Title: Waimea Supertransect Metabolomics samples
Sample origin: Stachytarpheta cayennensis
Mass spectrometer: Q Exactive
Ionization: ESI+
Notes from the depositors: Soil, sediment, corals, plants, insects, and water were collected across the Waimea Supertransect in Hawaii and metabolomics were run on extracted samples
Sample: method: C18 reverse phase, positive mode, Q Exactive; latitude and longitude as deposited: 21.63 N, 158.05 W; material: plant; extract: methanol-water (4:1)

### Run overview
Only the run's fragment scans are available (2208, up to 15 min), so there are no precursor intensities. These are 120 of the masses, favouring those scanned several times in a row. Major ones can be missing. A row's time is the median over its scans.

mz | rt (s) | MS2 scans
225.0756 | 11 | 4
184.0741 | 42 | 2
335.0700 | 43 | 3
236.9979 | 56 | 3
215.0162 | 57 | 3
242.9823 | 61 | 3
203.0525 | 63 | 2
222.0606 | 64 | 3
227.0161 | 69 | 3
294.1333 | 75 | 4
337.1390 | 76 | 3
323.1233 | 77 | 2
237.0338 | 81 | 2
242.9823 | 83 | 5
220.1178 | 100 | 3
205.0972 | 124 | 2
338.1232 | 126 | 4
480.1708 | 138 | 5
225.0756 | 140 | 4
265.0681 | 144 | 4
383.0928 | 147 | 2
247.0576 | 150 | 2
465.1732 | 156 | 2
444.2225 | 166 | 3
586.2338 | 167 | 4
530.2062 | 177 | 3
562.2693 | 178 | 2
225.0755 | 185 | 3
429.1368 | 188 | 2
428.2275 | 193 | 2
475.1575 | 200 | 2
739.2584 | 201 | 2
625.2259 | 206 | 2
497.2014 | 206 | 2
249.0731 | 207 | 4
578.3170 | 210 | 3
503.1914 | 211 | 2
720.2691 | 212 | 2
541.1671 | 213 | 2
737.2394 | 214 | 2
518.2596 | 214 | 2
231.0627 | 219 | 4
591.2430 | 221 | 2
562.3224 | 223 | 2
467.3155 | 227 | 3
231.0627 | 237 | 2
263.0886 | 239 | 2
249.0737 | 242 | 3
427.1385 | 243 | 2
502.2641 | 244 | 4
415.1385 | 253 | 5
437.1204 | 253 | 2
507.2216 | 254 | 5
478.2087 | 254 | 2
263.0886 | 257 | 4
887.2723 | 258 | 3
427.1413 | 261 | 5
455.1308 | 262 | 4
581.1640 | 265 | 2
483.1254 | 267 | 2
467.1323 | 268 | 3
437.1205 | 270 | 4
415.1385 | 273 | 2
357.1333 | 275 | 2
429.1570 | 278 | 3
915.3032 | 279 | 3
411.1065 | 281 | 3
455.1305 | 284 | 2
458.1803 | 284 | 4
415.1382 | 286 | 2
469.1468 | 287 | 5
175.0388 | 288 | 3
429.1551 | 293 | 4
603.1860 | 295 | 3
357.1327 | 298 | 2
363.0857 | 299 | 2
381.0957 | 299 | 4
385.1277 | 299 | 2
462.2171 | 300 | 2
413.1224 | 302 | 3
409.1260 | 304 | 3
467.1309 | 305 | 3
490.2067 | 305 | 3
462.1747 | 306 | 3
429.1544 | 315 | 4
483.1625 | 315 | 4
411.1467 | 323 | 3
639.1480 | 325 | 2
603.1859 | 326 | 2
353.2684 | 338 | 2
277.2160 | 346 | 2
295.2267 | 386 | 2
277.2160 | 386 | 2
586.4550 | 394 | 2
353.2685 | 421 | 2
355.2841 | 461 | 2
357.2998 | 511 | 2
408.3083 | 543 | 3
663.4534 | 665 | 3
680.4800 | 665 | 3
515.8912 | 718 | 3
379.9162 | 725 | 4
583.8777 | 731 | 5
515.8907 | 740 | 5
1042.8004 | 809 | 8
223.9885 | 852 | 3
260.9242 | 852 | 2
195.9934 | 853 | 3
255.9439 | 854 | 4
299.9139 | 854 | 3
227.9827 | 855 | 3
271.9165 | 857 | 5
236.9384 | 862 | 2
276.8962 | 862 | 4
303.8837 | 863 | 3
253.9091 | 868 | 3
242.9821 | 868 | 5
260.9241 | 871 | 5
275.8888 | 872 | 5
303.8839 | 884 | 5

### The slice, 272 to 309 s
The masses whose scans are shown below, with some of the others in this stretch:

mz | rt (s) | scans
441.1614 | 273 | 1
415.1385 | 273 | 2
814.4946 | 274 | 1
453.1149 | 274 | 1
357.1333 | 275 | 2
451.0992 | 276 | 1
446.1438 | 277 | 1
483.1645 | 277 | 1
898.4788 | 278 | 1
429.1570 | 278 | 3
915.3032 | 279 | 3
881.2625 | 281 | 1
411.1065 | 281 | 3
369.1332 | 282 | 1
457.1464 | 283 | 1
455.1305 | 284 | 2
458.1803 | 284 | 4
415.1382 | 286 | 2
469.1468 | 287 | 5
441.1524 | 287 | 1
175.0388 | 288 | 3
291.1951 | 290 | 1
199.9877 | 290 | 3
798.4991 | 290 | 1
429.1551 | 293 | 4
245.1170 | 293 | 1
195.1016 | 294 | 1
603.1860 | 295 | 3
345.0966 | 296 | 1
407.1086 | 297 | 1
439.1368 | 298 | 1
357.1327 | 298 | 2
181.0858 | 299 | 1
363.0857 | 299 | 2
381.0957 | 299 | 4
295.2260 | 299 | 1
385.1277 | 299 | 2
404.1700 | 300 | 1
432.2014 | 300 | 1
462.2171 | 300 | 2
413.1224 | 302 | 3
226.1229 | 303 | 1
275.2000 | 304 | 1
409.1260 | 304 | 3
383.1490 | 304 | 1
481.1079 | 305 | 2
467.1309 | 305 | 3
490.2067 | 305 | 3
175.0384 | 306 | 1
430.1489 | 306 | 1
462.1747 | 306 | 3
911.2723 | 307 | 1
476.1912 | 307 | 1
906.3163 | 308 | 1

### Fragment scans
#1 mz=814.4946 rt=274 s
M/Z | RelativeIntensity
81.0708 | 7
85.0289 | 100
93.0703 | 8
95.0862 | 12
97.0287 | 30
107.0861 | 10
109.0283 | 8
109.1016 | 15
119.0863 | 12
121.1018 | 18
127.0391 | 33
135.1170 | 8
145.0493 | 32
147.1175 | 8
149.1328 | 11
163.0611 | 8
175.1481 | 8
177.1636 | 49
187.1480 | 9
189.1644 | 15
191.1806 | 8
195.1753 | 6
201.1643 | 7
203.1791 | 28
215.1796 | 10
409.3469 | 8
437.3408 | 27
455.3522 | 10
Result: Likely formula C42H68O14 ([M+NH4]+, ion C42H72NO14+). Confidence 0.98. Class: Prenol lipids.
Structure candidates for C42H68O14 [M+NH4]+, most likely first:
- CC1(C)CCC2(C(=O)OC3OC(CO)C(OC4OC(CO)C(O)C(O)C4O)C(O)C3O)C(O)CC3(C)C(=CCC4C5(C)CCC(O)C(C)(C)C5CCC43C)C2C1 0.06
- CC1(C)CCC2(C(=O)O)CCC3(C)C(=CCC4C5(C)CCC(OC6OC(CO)C(O)C(O)C6OC6OC(CO)C(O)C(O)C6O)C(C)(CO)C5CCC43C)C2C1 0.05
- not listed 0.89
Annotated peaks:
- 81.0708: C6H9+
- 85.0289: C4H5O2+
- 93.0703: C7H9+
- 95.0862: C7H11+
- 97.0287: C5H5O2+
- 107.0861: C8H11+
- 109.0283: C6H5O2+
- 109.1016: C8H13+
- 119.0863: C9H11+
- 121.1018: C9H13+
- 127.0391: C6H7O3+
- 135.1170: C10H15+
- 145.0493: C6H9O4+
- 147.1175: C11H15+
- 149.1328: C11H17+
- 163.0611: C6H11O5+
- 175.1481: C13H19+
- 177.1636: C13H21+
- 187.1480: C14H19+
- 189.1644: C14H21+
- 191.1806: C14H23+
- 195.1753: C13H23O+
- 201.1643: C15H21+
- 203.1791: C15H23+
- 215.1796: C16H23+
- 409.3469: C29H45O+
- 437.3408: C30H45O2+
- 455.3522: C30H47O3+

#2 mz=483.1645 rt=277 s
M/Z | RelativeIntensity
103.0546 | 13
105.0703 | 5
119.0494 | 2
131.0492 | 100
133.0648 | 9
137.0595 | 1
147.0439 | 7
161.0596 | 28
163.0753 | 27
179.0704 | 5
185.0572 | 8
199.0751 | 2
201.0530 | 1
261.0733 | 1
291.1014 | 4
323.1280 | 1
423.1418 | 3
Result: Likely formula C24H28O9 ([M+Na]+, ion C24H28NaO9+). Confidence 0.98. Class: Phenols.
Structure candidates for C24H28O9 [M+Na]+, most likely first:
- COc1cc(C(O)C(COC(C)=O)Oc2ccc(C=CCOC(C)=O)cc2OC)ccc1O 0.50
- COc1cc(C(O)C(COC(C)=O)Oc2ccc(C=CCOC(C)=O)cc2)cc(OC)c1O 0.04
- not listed 0.46
Annotated peaks:
- 103.0546: C8H7+
- 105.0703: C8H9+
- 131.0492: C9H7O+
- 133.0648: C9H9O+
- 147.0439: C9H7O2+
- 161.0596: C10H9O2+
- 163.0753: C10H11O2+
- 179.0704: C10H11O3+
- 185.0572: C10H10NaO2+
- 291.1014: C19H15O3+

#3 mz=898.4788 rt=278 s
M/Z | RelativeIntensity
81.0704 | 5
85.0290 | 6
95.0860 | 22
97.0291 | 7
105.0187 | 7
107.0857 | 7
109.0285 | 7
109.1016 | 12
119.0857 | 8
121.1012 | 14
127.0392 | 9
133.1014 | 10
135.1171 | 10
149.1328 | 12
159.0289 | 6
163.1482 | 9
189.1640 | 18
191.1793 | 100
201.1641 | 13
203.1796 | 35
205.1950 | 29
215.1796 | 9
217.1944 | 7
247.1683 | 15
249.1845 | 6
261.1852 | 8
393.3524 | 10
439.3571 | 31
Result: Likely formula C45H68O17 ([M+NH4]+, ion C45H72NO17+). Confidence 0.96. Class: Prenol lipids.
Annotated peaks:
- 81.0704: C6H9+
- 85.0290: C4H5O2+
- 95.0860: C7H11+
- 97.0291: C5H5O2+
- 105.0187: C3H5O4+
- 107.0857: C8H11+
- 109.0285: C6H5O2+
- 109.1016: C8H13+
- 119.0857: C9H11+
- 121.1012: C9H13+
- 127.0392: C6H7O3+
- 133.1014: C10H13+
- 135.1171: C10H15+
- 149.1328: C11H17+
- 159.0289: C6H7O5+
- 163.1482: C12H19+
- 189.1640: C14H21+
- 191.1793: C14H23+
- 201.1641: C15H21+
- 203.1796: C15H23+
- 205.1950: C15H25+
- 215.1796: C16H23+
- 217.1944: C16H25+
- 249.1845: C16H25O2+
- 261.1852: C17H25O2+
- 393.3524: C29H45+
- 439.3571: C30H47O2+

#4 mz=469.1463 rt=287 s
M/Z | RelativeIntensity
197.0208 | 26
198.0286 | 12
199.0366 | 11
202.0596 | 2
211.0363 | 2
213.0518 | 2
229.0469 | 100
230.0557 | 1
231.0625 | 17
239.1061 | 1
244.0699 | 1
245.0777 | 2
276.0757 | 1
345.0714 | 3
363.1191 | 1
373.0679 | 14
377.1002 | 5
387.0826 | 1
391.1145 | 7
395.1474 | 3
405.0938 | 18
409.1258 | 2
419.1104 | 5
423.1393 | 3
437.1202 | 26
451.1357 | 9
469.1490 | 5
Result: Best ion formula, uncertain: C23H26NaO9+. Possibly formed in the source. Confidence 0.73.
Annotated peaks:
- 197.0208: C10H6NaO3+
- 198.0286: C10H7NaO3+•
- 199.0366: C10H8NaO3+
- 229.0469: C11H10NaO4+
- 231.0625: C11H12NaO4+
- 377.1002: C20H18NaO6+ (C3H8O3 lost)
- 391.1145: C21H20NaO6+ (C2H6O3 lost)
- 437.1202: C22H22NaO8+ (CH4O lost)
- 451.1357: C23H24NaO8+ (H2O lost)
- 469.1490: C23H26NaO9+ precursor

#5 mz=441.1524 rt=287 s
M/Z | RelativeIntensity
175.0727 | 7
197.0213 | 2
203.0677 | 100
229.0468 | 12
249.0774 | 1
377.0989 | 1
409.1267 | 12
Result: Best ion formula, uncertain: C22H26NaO8+. A better scan would help confirm this. Confidence 0.59.
Annotated peaks:
- 175.0727: C9H12NaO2+
- 203.0677: C10H12NaO3+
- 229.0468: C11H10NaO4+
- 409.1267: C21H22NaO7+ (CH4O lost)

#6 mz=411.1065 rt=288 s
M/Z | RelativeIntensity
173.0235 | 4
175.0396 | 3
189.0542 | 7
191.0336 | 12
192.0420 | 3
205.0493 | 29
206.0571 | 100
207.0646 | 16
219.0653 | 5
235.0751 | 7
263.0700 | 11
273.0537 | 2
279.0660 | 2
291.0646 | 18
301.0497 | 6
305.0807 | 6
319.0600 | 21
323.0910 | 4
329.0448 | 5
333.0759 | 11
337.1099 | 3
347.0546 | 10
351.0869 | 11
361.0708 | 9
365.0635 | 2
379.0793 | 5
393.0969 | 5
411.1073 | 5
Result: Best ion formula, uncertain: C22H19O8+. Another ion of the same compound would help confirm this. Confidence 0.55.
Annotated peaks:
- 189.0542: C11H9O3+
- 191.0336: C10H7O4+
- 205.0493: C11H9O4+
- 206.0571: C11H10O4+•
- 207.0646: C11H11O4+
- 219.0653: C12H11O4+
- 235.0751: C16H11O2+
- 263.0700: C17H11O3+
- 291.0646: C18H11O4+
- 305.0807: C19H13O4+
- 319.0600: C19H11O5+ (C3H8O3 lost)
- 323.0910: C19H15O5+ (C3H4O3 lost)
- 333.0759: C20H13O5+ (C2H6O3 lost)
- 347.0546: C20H11O6+
- 351.0869: C20H15O6+ (C2H4O2 lost)
- 361.0708: C21H13O6+
- 393.0969: C22H17O7+ (H2O lost)
- 411.1073: C22H19O8+ precursor

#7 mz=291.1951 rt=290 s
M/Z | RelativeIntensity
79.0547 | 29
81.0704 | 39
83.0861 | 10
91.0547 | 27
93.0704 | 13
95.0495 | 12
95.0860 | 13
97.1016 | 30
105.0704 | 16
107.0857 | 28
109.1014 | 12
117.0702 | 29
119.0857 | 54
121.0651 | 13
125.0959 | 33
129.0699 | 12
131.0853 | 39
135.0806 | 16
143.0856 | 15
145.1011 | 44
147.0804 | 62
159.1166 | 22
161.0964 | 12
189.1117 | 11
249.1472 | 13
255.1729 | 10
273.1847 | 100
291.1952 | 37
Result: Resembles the [M+H-2H2O]+ spectrum of FA 18:2;O3 (m/z 293.2111); the precursor differs by -H2. That gives C18H27O3+. The link is tentative.
Annotated peaks:
- 79.0547: C6H7+
- 81.0704: C6H9+
- 83.0861: C6H11+
- 91.0547: C7H7+
- 93.0704: C7H9+
- 95.0495: C6H7O+
- 95.0860: C7H11+
- 97.1016: C7H13+
- 105.0704: C8H9+
- 107.0857: C8H11+
- 109.1014: C8H13+
- 117.0702: C9H9+
- 119.0857: C9H11+
- 121.0651: C8H9O+
- 125.0959: C8H13O+
- 129.0699: C10H9+
- 131.0853: C10H11+
- 135.0806: C9H11O+
- 143.0856: C11H11+
- 145.1011: C11H13+
- 147.0804: C10H11O+
- 159.1166: C12H15+
- 161.0964: C11H13O+
- 273.1847: C18H25O2+ (H2O lost)
- 291.1952: C18H27O3+ precursor

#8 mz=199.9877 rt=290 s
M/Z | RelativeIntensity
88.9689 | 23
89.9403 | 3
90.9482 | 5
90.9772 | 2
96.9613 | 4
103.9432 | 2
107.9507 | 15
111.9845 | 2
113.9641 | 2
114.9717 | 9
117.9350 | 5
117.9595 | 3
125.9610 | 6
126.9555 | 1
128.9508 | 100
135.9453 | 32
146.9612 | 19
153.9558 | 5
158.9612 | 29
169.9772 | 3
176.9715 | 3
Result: Likely inorganic or metal-containing ion. Confidence 0.80.

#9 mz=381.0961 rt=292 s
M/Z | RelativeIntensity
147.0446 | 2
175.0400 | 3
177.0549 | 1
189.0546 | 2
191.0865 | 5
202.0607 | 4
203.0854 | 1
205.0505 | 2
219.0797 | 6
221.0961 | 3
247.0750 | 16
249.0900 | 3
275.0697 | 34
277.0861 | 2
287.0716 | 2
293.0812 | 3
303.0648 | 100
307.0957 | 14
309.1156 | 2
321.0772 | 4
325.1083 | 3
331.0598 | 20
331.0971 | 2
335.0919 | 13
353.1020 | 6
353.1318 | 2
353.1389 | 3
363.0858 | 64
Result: Best ion formula, uncertain: C21H17O7+. Confidence 0.66.
Annotated peaks:
- 191.0865: C15H11+
- 247.0750: C17H11O2+
- 275.0697: C18H11O3+
- 303.0648: C19H11O4+ (C2H6O3 lost)
- 331.0598: C20H11O5+
- 335.0919: C20H15O5+ (CH2O2 lost)
- 353.1020: C20H17O6+ (CO lost)
- 363.0858: C21H15O6+ (H2O lost)

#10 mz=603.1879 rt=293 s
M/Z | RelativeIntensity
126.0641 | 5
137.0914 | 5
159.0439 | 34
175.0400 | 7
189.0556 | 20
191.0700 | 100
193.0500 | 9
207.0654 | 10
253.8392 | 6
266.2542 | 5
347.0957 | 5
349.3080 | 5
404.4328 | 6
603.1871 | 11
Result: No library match. Candidate ion formulas, none certain: C29H32N4NaO7S+, score 0.10.

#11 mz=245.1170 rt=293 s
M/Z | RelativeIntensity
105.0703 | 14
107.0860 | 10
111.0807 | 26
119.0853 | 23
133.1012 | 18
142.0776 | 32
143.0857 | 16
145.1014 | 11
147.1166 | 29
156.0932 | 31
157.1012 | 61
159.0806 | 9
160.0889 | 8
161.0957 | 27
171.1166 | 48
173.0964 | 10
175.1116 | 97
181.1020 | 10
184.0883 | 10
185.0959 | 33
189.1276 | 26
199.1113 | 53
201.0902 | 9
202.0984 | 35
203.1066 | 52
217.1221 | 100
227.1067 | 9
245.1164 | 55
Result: Composition C15H17O3+; not identified further. Confidence 1.00. Class: Prenol lipids.
Annotated peaks:
- 105.0703: C8H9+
- 107.0860: C8H11+
- 111.0807: C7H11O+
- 119.0853: C9H11+
- 133.1012: C10H13+
- 142.0776: C11H10+•
- 143.0857: C11H11+
- 145.1014: C11H13+
- 147.1166: C11H15+ (C4H2O3 lost)
- 156.0932: C12H12+•
- 157.1012: C12H13+ (C3H4O3 lost)
- 159.0806: C11H11O+ (C4H6O2 lost)
- 161.0957: C11H13O+ (C4H4O2 lost)
- 171.1166: C13H15+ (C2H2O3 lost)
- 173.0964: C12H13O+ (C3H4O2 lost)
- 175.1116: C12H15O+ (C3H2O2 lost)
- 181.1020: C14H13+ (CH2O2 + H2O lost)
- 184.0883: C13H12O+•
- 185.0959: C13H13O+ (C2H4O2 lost)
- 189.1276: C13H17O+ (C2O2 lost)
- 199.1113: C14H15O+ (CH2O2 lost)
- 202.0984: C13H14O2+•
- 203.1066: C13H15O2+ (C2H2O lost)
- 217.1221: C14H17O2+ (CO lost)
- 227.1067: C15H15O2+ (H2O lost)
- 245.1164: C15H17O3+ precursor

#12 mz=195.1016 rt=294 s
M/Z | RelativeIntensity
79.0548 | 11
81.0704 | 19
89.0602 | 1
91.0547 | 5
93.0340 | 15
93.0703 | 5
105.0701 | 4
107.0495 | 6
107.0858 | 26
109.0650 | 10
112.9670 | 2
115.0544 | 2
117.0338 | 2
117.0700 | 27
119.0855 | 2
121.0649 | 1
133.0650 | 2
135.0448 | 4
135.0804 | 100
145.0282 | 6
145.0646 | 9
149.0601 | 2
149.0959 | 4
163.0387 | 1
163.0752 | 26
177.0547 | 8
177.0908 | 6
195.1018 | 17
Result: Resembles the [M+H]+ spectrum of 2,6-Dimethoxy-4-methylphenol (COc1cc(C)cc(OC)c1O, m/z 169.0859); the precursor differs by +C2H2. Ion C11H15O3+, neutral C11H14O3. Treat the relationship as a lead only.
Annotated peaks:
- 79.0548: C6H7+
- 81.0704: C6H9+
- 91.0547: C7H7+
- 93.0703: C7H9+
- 105.0701: C8H9+ (C3H6O3 lost)
- 107.0495: C7H7O+ (C4H8O2 lost)
- 107.0858: C8H11+ (C3H4O3 lost)
- 109.0650: C7H9O+ (C4H6O2 lost)
- 117.0700: C9H9+ (C2H6O3 lost)
- 121.0649: C8H9O+ (C3H6O2 lost)
- 133.0650: C9H9O+ (C2H6O2 lost)
- 135.0804: C9H11O+ (C2H4O2 lost)
- 163.0752: C10H11O2+ (CH4O lost)
- 195.1018: C11H15O3+ precursor

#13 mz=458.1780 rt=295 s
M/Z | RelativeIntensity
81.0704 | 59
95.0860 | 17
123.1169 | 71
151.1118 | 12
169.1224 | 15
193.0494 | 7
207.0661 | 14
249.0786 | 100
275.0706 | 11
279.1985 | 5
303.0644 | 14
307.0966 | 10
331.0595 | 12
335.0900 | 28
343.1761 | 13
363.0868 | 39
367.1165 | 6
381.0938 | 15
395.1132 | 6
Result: Best ion formula, uncertain: C22H29NNaO8+. Another ion of the same compound would help confirm this. Confidence 0.87.
Annotated peaks:
- 81.0704: C6H9+
- 95.0860: C7H11+
- 123.1169: C9H15+
- 151.1118: C10H15O+
- 169.1224: C10H17O2+
- 193.0494: C10H9O4+
- 207.0661: C11H11O4+
- 249.0786: C16H11NO2+•
- 307.0966: C19H15O4+
- 343.1761: C17H27O7+
- 367.1165: C19H20NaO6+ (C3H9NO2 lost)

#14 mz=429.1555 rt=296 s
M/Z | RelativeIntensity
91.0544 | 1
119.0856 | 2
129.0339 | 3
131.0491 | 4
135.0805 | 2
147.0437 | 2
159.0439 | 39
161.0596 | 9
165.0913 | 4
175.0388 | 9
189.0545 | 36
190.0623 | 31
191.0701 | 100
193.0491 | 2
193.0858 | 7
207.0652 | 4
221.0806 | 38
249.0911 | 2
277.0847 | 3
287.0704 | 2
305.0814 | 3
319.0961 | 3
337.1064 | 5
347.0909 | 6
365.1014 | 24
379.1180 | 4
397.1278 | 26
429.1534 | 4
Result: Likely formula C23H24O8 ([M+H]+, ion C23H25O8+). Confidence 0.88.
Structure candidates for C23H24O8 [M+H]+, most likely first:
- COC(=O)C=Cc1ccc(OCOc2ccc(C=CC(=O)OC)cc2OC)c(OC)c1 0.18
- COC(=O)C=Cc1cc(OC)c2c(c1)C(C(=O)OC)C(c1ccc(OC)c(OC)c1)O2 0.07
- not listed 0.75
Annotated peaks:
- 131.0491: C9H7O+
- 159.0439: C10H7O2+
- 161.0596: C10H9O2+
- 175.0388: C10H7O3+
- 189.0545: C11H9O3+
- 190.0623: C11H10O3+•
- 191.0701: C11H11O3+
- 193.0858: C11H13O3+
- 207.0652: C11H11O4+
- 221.0806: C12H13O4+
- 337.1064: C20H17O5+ (C3H8O3 lost)
- 347.0909: C21H15O5+
- 365.1014: C21H17O6+
- 397.1278: C22H21O7+ (CH4O lost)
- 429.1534: C23H25O8+ precursor

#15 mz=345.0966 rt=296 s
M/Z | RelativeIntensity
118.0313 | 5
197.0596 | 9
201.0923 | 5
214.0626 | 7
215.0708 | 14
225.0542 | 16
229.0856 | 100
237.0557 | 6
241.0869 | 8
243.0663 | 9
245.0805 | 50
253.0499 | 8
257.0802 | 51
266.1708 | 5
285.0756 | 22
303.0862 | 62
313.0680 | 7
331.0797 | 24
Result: Likely formula C18H16O7 ([M+H]+, ion C18H17O7+). Confidence 0.90.
Structure candidates for C18H16O7 [M+H]+, most likely first:
- Trypacidin, COC(=O)C1=CC(=O)C=C(OC)C12Oc1cc(C)cc(OC)c1C2=O 0.10
- COC(=O)C12Oc3cc(C)cc(O)c3C(=O)C1=CC=CC2OC(C)=O 0.05
- COC(=O)c1c(O)cc2c(c1C)Oc1cc(OC)cc(C)c1C(=O)O2 (in silico) 0.03
- not listed 0.82
Annotated peaks:
- 197.0596: C13H9O2+
- 215.0708: C13H11O3+
- 225.0542: C14H9O3+
- 229.0856: C14H13O3+
- 237.0557: C15H9O3+
- 241.0869: C15H13O3+
- 243.0663: C14H11O4+
- 245.0805: C14H13O4+
- 253.0499: C15H9O4+ (C3H8O3 lost)
- 257.0802: C15H13O4+ (C3H4O3 lost)
- 285.0756: C16H13O5+ (C2H4O2 lost)
- 303.0862: C16H15O6+ (C2H2O lost)

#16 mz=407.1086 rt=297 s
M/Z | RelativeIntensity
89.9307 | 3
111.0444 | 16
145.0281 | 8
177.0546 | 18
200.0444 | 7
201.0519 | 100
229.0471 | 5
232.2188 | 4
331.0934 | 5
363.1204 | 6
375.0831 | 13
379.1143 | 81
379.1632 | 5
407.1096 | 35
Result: Composition C21H20NaO7+; not identified further. Another ion of the same compound would help confirm this. Confidence 0.90.
Annotated peaks:
- 111.0444: C6H7O2+
- 145.0281: C9H5O2+
- 177.0546: C10H9O3+
- 201.0519: C10H10NaO3+
- 229.0471: C11H10NaO4+
- 363.1204: C20H20NaO5+ (CO2 lost)
- 375.0831: C20H16NaO6+ (CH4O lost)
- 407.1096: C21H20NaO7+ precursor

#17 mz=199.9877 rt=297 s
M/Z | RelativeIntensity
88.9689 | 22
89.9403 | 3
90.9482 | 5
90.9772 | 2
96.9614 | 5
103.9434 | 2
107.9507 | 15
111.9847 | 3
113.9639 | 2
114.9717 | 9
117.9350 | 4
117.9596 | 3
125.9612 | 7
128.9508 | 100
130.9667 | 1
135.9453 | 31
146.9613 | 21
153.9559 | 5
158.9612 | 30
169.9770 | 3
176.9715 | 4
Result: Likely inorganic or metal-containing ion. Confidence 0.80.

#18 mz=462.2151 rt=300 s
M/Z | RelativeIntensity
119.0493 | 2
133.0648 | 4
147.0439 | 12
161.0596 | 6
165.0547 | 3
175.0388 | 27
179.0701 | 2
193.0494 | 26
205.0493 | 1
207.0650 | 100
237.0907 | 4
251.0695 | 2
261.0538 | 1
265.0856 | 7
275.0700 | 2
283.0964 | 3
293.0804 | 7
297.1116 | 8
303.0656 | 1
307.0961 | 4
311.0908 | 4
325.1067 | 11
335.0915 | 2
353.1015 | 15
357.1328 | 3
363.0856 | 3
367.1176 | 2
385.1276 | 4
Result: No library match. Candidate ion formulas, none certain: C23H33N3O5P+, score 0.20.

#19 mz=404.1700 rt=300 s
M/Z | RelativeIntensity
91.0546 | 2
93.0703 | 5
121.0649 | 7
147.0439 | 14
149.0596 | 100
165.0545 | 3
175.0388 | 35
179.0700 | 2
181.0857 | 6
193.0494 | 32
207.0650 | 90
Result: Composition C21H26NO7+; not identified further. Confidence 0.99.
Annotated peaks:
- 93.0703: C7H9+
- 121.0649: C8H9O+
- 147.0439: C9H7O2+
- 149.0596: C9H9O2+
- 175.0388: C10H7O3+
- 181.0857: C10H13O3+
- 193.0494: C10H9O4+
- 207.0650: C11H11O4+

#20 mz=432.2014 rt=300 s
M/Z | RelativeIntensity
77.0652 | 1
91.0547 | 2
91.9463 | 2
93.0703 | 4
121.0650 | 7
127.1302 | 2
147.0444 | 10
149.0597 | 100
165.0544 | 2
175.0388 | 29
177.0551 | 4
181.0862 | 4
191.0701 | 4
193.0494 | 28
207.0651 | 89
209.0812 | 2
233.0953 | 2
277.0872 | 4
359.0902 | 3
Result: Composition C23H30NO7+; not identified further. Confidence 0.96.
Annotated peaks:
- 93.0703: C7H9+
- 121.0650: C8H9O+
- 147.0444: C9H7O2+
- 149.0597: C9H9O2+
- 175.0388: C10H7O3+
- 181.0862: C10H13O3+
- 193.0494: C10H9O4+
- 207.0651: C11H11O4+

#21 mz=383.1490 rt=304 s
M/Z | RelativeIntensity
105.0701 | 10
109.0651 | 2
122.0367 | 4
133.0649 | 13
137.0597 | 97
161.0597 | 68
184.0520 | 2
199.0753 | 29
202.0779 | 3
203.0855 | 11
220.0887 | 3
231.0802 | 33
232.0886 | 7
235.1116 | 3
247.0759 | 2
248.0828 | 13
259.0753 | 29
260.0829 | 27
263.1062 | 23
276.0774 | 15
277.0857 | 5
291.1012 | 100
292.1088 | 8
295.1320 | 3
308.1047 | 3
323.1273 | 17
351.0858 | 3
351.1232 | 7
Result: Composition C22H23O6+; not identified further. Confidence 1.00.
Annotated peaks:
- 105.0701: C8H9+
- 133.0649: C9H9O+
- 137.0597: C8H9O2+
- 161.0597: C10H9O2+
- 199.0753: C13H11O2+
- 203.0855: C16H11+
- 231.0802: C17H11O+
- 248.0828: C17H12O2+•
- 260.0829: C18H12O2+•
- 263.1062: C18H15O2+
- 277.0857: C18H13O3+
- 291.1012: C19H15O3+ (C3H8O3 lost)
- 323.1273: C20H19O4+ (C2H4O2 lost)
- 351.1232: C21H19O5+ (CH4O lost)

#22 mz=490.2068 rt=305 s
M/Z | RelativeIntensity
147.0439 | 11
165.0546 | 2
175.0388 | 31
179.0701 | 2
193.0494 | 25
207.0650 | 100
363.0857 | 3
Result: Best ion formula, uncertain: C25H32NO9+. Confidence 0.51.
Annotated peaks:
- 147.0439: C9H7O2+
- 175.0388: C10H7O3+
- 193.0494: C10H9O4+
- 207.0650: C11H11O4+

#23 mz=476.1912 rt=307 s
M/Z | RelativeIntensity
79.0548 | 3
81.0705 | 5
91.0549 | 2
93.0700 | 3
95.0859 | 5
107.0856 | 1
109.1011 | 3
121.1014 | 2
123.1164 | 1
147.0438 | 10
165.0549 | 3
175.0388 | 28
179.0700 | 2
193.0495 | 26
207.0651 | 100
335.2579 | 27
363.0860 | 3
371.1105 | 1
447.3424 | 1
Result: Best ion formula, uncertain: C24H30NO9+. Another ion of the same compound would help confirm this. Confidence 0.68.
Annotated peaks:
- 81.0705: C6H9+
- 95.0859: C7H11+
- 147.0438: C9H7O2+
- 175.0388: C10H7O3+
- 193.0495: C10H9O4+
- 207.0651: C11H11O4+

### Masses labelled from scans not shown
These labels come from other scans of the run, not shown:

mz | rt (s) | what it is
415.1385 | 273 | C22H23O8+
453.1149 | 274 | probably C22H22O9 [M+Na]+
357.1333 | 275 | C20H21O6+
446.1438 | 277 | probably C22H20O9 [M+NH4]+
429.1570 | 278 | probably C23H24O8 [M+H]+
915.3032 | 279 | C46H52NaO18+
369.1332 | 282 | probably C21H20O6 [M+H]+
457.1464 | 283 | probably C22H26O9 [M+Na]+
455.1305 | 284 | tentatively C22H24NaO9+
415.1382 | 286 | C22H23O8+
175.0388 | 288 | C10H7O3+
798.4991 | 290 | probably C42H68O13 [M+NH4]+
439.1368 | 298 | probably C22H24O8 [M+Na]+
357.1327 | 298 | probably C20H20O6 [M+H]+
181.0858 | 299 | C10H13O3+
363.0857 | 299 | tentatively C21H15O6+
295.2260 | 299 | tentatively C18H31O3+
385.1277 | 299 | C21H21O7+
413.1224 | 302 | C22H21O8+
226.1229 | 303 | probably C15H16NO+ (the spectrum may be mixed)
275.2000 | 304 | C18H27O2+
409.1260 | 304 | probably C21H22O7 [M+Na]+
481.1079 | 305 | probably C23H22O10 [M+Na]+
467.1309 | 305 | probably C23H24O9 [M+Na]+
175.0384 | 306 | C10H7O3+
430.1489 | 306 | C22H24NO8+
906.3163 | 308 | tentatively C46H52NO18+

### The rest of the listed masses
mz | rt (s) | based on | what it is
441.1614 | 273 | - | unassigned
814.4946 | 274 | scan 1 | probably C42H68O14 [M+NH4]+
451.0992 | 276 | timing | probably [M+Na]+ of the molecule that gives 446.1438 (C22H20O9)
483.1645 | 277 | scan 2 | probably C24H28O9 [M+Na]+
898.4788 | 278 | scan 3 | probably C45H68O17 [M+NH4]+
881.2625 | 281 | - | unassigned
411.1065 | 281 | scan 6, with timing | probably [M+H-H2O]+ of the molecule that gives 446.1438 (C22H20O9)
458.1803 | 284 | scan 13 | tentatively C22H29NNaO8+
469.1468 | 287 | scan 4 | tentatively C23H26NaO9+
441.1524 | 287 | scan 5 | tentatively C22H26NaO8+
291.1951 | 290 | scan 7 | C18H27O3+
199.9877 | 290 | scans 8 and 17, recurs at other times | probably an inorganic or metal-containing ion (perhaps background, or a peak's tail)
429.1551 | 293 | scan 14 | probably C23H24O8 [M+H]+
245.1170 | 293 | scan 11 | C15H17O3+
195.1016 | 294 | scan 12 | probably C11H14O3 [M+H]+
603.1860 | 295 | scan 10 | unassigned
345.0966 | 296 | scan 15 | probably C18H16O7 [M+H]+
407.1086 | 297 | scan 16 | probably C21H20NaO7+
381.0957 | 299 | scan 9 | tentatively C21H17O7+
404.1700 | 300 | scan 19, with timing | probably [M+NH4]+ of the molecule that gives 409.1260 (C21H22O7)
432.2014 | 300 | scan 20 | C23H30NO7+
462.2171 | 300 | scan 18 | unassigned
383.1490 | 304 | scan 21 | C22H23O6+
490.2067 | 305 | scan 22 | tentatively C25H32NO9+
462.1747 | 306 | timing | probably [M+NH4]+ of the molecule that gives 467.1309 (C23H24O9)
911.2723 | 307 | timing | probably [2M+Na]+ of the molecule that gives 467.1309 (C23H24O9)
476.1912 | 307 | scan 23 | tentatively C24H30NO9+

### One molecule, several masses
- At 277 s, 3 masses probably come from one molecule, C22H20O9: 446.1438 [M+NH4]+, 451.0992 [M+Na]+ and 411.1065 [M+H-H2O]+.
- At 304 s, 2 masses probably come from one molecule, C21H22O7: 409.1260 [M+Na]+ and 404.1700 [M+NH4]+.
- At 305 s, 3 masses probably come from one molecule, C23H24O9: 467.1309 [M+Na]+, 462.1747 [M+NH4]+ and 911.2723 [2M+Na]+.